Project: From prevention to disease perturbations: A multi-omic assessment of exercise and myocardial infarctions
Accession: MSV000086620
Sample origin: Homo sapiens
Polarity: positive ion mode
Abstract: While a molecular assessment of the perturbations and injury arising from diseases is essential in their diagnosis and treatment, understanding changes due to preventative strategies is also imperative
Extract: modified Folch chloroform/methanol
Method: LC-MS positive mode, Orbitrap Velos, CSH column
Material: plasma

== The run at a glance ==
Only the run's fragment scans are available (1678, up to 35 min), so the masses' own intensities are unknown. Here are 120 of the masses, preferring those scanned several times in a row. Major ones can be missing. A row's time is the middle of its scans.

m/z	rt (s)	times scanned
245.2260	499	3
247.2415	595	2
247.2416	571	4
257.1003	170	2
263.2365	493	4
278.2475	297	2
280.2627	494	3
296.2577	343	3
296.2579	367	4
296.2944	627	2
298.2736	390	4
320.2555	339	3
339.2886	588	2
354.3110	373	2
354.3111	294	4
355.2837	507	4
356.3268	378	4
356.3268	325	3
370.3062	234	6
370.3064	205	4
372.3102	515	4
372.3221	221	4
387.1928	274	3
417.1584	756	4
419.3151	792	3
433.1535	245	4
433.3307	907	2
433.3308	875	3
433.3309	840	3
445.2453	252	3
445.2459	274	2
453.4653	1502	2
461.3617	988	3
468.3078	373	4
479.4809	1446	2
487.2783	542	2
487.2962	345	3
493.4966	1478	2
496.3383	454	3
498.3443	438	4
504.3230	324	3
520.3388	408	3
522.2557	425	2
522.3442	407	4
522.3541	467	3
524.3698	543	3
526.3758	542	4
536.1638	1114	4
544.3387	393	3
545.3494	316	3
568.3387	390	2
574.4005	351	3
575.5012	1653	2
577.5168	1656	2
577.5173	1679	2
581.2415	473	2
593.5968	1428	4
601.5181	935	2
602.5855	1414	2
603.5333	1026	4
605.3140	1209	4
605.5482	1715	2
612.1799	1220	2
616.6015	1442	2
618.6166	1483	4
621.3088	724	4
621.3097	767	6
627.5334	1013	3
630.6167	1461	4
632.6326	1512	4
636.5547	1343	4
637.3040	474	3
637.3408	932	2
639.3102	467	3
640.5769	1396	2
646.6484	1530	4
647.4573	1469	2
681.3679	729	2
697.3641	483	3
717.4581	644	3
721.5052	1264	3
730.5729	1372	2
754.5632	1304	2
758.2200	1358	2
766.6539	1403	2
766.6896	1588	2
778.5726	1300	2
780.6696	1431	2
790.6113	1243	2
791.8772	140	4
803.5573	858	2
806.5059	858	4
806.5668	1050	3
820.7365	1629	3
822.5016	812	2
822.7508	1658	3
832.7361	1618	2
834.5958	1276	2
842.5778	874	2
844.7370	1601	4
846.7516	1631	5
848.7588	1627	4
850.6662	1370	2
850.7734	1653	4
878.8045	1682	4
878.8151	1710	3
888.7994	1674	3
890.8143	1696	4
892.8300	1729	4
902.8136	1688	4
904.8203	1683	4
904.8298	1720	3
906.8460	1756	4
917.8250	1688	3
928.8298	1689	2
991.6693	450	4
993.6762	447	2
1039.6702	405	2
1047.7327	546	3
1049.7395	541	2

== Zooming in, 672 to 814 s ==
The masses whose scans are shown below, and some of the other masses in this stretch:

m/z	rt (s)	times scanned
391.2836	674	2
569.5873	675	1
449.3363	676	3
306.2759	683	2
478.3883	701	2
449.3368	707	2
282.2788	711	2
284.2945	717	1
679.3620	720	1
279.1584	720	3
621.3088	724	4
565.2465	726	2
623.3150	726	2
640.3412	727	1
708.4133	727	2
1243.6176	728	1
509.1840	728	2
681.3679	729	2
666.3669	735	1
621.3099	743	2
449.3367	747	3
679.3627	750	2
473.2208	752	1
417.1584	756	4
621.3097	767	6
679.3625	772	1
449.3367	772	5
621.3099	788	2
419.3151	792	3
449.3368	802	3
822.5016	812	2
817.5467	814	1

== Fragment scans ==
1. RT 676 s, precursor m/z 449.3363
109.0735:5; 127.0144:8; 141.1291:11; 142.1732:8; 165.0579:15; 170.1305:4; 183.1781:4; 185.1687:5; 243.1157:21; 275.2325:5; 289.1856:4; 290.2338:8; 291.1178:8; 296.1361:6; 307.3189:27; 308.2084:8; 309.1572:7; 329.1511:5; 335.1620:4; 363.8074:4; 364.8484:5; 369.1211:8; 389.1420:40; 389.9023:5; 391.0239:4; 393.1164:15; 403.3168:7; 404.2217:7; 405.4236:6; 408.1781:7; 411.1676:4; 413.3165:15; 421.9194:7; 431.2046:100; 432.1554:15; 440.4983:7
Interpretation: Best ion formula, uncertain: C26H45N2O4+. This scan alone may not settle the call.

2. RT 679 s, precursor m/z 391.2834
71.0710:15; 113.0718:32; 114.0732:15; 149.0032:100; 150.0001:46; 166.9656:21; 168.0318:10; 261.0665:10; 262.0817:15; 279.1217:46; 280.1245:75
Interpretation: Best ion formula, uncertain: C24H39O4+. This scan alone may not settle the call. Much of the strong signal is not assigned to this ion.

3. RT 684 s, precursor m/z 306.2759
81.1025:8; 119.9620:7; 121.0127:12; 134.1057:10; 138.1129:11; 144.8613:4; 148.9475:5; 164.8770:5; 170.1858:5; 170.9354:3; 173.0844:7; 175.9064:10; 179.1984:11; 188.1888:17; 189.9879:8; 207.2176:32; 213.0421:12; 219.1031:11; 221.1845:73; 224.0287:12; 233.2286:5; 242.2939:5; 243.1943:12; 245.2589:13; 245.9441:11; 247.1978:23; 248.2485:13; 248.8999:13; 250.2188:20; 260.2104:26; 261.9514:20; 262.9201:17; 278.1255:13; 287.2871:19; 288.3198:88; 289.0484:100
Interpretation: Best ion formula, uncertain: C18H37NNaO+. Another ion of the same compound would help confirm this.

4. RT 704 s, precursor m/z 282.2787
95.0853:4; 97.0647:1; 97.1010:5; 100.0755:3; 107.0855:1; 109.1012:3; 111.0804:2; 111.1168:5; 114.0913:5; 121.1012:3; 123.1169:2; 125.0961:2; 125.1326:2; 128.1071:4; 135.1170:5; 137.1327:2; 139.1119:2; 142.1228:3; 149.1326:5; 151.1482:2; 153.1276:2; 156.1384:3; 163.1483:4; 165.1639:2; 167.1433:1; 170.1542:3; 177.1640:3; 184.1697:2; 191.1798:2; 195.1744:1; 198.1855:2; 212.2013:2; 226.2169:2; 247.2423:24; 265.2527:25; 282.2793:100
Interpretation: Tentatively the lipid FA 18:1 amide (C18H35NO, [M+H]+). (p = 0.61).
Assigned peaks: 282.2793 precursor; 265.2527 C18H33O+ (loss of NH3); 247.2423 C18H31+ (loss of H2O + NH3); 226.2169 C14H28NO+ (loss of C4H8); 212.2013 C13H26NO+ (loss of C5H10); 198.1855 C12H24NO+ (loss of C6H12); 195.1744 C13H23O+ (loss of C5H13N); 184.1697 C11H22NO+ (loss of C7H14); 170.1542 C10H20NO+; 167.1433 C11H19O+; 165.1639 C12H21+; 156.1384 C9H18NO+; 153.1276 C10H17O+; 151.1482 C11H19+; 149.1326 C11H17+; 142.1228 C8H16NO+; 139.1119 C9H15O+; 137.1327 C10H17+; 135.1170 C10H15+; 128.1071 C7H14NO+; 125.1326 C9H17+; 125.0961 C8H13O+; 123.1169 C9H15+; 121.1012 C9H13+; 114.0913 C6H12NO+; 111.1168 C8H15+; 111.0804 C7H11O+; 109.1012 C8H13+; 107.0855 C8H11+; 100.0755 C5H10NO+; 97.1010 C7H13+; 97.0647 C6H9O+; 95.0853 C7H11+

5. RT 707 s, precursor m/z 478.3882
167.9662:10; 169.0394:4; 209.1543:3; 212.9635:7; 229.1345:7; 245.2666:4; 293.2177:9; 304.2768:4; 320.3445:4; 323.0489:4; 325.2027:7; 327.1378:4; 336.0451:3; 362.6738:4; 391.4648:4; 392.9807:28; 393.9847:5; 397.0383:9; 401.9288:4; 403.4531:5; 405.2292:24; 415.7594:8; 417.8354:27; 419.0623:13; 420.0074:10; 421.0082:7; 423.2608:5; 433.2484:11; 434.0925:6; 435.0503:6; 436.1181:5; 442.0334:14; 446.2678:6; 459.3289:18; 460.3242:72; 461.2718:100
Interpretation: Best ion formula, uncertain: C29H52NO4+. Much of the strong signal is not assigned to this ion.

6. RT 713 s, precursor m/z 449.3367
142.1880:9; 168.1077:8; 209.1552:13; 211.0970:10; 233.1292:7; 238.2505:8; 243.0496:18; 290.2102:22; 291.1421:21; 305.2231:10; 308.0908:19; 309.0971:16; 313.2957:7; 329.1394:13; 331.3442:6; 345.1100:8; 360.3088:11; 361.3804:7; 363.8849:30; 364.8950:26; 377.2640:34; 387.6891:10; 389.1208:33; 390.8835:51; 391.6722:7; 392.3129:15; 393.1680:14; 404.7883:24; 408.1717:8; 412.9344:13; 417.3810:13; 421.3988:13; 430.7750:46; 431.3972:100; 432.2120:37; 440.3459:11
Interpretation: Best ion formula, uncertain: C26H45N2O4+. This scan alone may not settle the call. Much of the strong signal is not assigned to this ion.

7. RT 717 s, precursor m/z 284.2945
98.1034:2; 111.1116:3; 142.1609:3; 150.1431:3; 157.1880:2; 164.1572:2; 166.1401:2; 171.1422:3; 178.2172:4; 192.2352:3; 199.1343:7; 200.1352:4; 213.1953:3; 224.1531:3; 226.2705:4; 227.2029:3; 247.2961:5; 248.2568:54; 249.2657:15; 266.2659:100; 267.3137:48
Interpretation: Best ion formula, uncertain: C18H38NO+.

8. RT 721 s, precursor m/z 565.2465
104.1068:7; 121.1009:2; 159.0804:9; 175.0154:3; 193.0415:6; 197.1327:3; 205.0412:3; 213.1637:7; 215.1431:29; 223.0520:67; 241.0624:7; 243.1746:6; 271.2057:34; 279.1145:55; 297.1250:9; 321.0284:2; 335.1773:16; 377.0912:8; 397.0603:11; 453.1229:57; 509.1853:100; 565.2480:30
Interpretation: Best ion formula, uncertain: C29H43O7P2+. (p = 0.58).
Assigned peaks: 565.2480 precursor; 509.1853 C25H35O7P2+ (loss of C4H8); 453.1229 C21H27O7P2+; 397.0603 C17H19O7P2+; 377.0912 C15H23O7P2+; 335.1773 C19H28O3P+; 297.1250 C15H22O4P+; 279.1145 C15H20O3P+; 271.2057 C19H27O+; 243.1746 C17H23O+; 241.0624 C11H14O4P+; 223.0520 C11H12O3P+; 215.1431 C15H19O+; 213.1637 C16H21+; 159.0804 C11H11O+

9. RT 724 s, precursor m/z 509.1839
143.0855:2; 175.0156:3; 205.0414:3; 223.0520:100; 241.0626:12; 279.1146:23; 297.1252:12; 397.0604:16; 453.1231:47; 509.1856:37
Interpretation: Likely metal adduct ion. (p = 0.66)

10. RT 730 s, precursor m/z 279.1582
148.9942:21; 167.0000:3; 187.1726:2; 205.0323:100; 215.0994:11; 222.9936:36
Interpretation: The ion is C16H23O4+. This scan alone may not settle the call. Much of the strong signal is not assigned to this ion.

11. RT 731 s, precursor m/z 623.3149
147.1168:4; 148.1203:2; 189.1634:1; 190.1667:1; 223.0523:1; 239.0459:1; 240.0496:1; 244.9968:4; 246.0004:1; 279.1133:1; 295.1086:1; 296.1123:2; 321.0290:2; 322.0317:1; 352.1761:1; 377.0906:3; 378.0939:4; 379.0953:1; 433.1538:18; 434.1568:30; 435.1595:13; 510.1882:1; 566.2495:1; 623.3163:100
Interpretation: Best ion formula, uncertain: C33H51O7P2+. The selected precursor is its M+2 isotope peak.

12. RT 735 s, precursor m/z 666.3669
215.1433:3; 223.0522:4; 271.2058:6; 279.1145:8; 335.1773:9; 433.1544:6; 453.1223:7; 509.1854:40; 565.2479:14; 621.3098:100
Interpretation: Mass differences fit C2H7N to 621.3098. Formula candidates: C35H58NO7P2+, score 0.46. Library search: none.

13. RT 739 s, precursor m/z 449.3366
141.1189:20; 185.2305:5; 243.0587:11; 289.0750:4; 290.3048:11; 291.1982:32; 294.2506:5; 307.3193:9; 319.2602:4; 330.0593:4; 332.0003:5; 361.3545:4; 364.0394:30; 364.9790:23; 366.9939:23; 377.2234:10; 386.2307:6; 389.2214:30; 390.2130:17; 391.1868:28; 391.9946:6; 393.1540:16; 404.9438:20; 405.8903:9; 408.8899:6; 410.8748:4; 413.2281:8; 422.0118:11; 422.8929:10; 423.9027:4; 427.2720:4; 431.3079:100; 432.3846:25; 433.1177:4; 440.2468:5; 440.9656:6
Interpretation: Best ion formula, uncertain: C26H45N2O4+. This scan alone may not settle the call. Much of the strong signal is not assigned to this ion.

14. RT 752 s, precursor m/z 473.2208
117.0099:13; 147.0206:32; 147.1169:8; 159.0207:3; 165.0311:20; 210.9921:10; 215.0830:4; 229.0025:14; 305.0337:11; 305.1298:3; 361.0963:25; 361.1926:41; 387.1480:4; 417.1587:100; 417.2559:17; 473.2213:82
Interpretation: Mass differences fit C4H8 to 417.1587. Low-mass fragments fit 147.1169 C11H15+. No formula scored well. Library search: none.

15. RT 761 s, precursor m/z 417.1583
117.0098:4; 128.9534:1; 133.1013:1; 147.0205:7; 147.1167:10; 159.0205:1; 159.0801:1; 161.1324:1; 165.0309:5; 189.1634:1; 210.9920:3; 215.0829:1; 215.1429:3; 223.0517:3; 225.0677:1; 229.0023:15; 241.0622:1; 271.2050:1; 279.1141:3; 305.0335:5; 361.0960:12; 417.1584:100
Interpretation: [M+H]+ of C19H30O6P2; best candidate, uncertain: CC(C)(C)c1ccc(OP2OCC3(COP(O)OC3)CO2)c(C(C)(C)C)c1. (p = 0.58).
Possible structures for C19H30O6P2 [M+H]+ (probability): CC(C)(C)c1ccc(OP2OCC3(COP(O)OC3)CO2)c(C(C)(C)C)c1, p=58%; other, p=42%
Assigned peaks: 417.1584 precursor; 361.0960 C15H23O6P2+ (loss of C4H8); 305.0335 C11H15O6P2+; 279.1141 C15H20O3P+; 229.0023 C5H11O6P2+; 223.0517 C11H12O3P+; 215.1429 C15H19O+; 215.0829 C10H16O3P+; 210.9920 C5H9O5P2+; 189.1634 C14H21+; 161.1324 C12H17+; 159.0801 C11H11O+; 159.0205 C6H8O3P+; 147.1167 C11H15+; 147.0205 C5H8O3P+; 133.1013 C10H13+

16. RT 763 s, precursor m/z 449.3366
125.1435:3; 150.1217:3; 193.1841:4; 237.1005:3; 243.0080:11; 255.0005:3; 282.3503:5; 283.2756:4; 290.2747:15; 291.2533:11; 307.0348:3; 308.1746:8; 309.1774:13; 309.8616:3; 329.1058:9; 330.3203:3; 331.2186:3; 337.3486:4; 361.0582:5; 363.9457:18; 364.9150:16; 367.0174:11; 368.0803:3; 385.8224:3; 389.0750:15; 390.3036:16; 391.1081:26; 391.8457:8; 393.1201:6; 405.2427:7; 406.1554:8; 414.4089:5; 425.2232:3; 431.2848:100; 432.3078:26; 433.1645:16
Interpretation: Best ion formula, uncertain: C26H45N2O4+. This scan alone may not settle the call. Much of the strong signal is not assigned to this ion.

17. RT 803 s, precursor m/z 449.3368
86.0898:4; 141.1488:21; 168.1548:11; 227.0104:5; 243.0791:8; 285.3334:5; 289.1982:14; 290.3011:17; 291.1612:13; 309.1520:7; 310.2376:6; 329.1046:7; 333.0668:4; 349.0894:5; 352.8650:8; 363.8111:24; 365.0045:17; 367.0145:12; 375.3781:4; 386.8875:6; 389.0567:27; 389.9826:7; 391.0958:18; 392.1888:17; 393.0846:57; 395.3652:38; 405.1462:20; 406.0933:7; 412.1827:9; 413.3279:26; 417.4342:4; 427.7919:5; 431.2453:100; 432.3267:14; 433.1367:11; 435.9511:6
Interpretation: Best ion formula, uncertain: C26H45N2O4+. This scan alone may not settle the call. Much of the strong signal is not assigned to this ion.

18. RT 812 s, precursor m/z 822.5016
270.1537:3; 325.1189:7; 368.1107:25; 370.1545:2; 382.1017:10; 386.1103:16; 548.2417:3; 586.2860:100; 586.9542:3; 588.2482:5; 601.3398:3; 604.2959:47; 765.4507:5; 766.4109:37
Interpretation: Ion C48H69N3NaO7+, likely [M+Na]+ of C48H69N3O7; structure open. This scan alone may not settle the call. (p = 0.83).
Possible structures for C48H69N3O7 [M+Na]+ (probability): CC(C)(C)c1cc(Cn2c(=O)n(Cc3cc(C(C)(C)C)c(O)c(C(C)(C)C)c3)c(=O)n(Cc3cc(C(C)(C)C)c(O)c(C(C)(C)CO)c3)c2=O)cc(C(C)(C)C)c1O (in silico), p=5%; CC(C)(C)c1cc(Cn2c(=O)n(Cc3cc(C(C)(C)C)c(O)c(C(C)(C)C)c3)c(=O)n(C(O)c3cc(C(C)(C)C)c(O)c(C(C)(C)C)c3)c2=O)cc(C(C)(C)C)c1O (in silico), p=3%; CC(C)(C)c1cc(Cn2c(=O)n(Cc3cc(C(C)(C)C)c(O)c(C(C)(C)C)c3)c(=O)n(Cc3cc(C(C)(C)C)c(O)c(C(C)(C)C)c3O)c2=O)cc(C(C)(C)C)c1O (in silico), p=3%; other, p=89%
Assigned peaks: 586.2860 C32H41N3NaO6+; 386.1103 C20H17N3NaO4+; 368.1107 C18H19NNaO6+

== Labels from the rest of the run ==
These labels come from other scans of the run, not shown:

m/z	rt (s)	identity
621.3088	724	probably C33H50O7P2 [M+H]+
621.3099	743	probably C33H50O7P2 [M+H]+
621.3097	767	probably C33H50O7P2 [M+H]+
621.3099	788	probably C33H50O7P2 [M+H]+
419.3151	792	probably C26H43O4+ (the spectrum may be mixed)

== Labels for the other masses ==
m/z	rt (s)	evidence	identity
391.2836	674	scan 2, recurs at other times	tentatively C24H39O4+ (the spectrum may be mixed) (perhaps background, or a peak's tail)
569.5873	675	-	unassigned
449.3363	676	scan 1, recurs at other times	tentatively C26H45N2O4+ (perhaps background, or a peak's tail)
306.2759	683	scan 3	tentatively C18H37NNaO+
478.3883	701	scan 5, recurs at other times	tentatively C29H52NO4+ (the spectrum may be mixed) (perhaps background, or a peak's tail)
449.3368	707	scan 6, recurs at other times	tentatively C26H45N2O4+ (the spectrum may be mixed) (perhaps background, or a peak's tail)
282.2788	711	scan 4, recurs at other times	tentatively FA 18:1 amide, C18H35NO [M+H]+, usually a lab contaminant (perhaps background, or a peak's tail)
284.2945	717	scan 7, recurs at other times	tentatively C18H38NO+ (perhaps background, or a peak's tail)
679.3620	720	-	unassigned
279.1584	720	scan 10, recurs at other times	probably C16H23O4+ (the spectrum may be mixed) (perhaps background, or a peak's tail)
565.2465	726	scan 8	tentatively C29H43O7P2+
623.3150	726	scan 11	perhaps an isotope peak of C33H51O7P2+
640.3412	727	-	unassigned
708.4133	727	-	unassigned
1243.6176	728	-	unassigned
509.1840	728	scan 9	probably a metal adduct ion
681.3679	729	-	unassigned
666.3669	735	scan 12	unassigned
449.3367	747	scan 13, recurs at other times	tentatively C26H45N2O4+ (the spectrum may be mixed) (perhaps background, or a peak's tail)
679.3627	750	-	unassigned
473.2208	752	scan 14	unassigned
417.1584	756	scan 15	tentatively CC(C)(C)c1ccc(OP2OCC3(COP(O)OC3)CO2)c(C(C)(C)C)c1, C19H30O6P2 [M+H]+, usually a lab contaminant
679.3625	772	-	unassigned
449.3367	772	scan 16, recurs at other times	tentatively C26H45N2O4+ (the spectrum may be mixed) (perhaps background, or a peak's tail)
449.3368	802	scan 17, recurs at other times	tentatively C26H45N2O4+ (the spectrum may be mixed) (perhaps background, or a peak's tail)
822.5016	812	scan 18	probably C48H69N3O7 [M+Na]+
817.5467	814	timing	probably [M+NH4]+ of the molecule that gives 822.5016 (C48H69N3O7)

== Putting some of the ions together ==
- At 812 s, 2 masses probably come from one molecule, C48H69N3O7: 822.5016 [M+Na]+ and 817.5467 [M+NH4]+.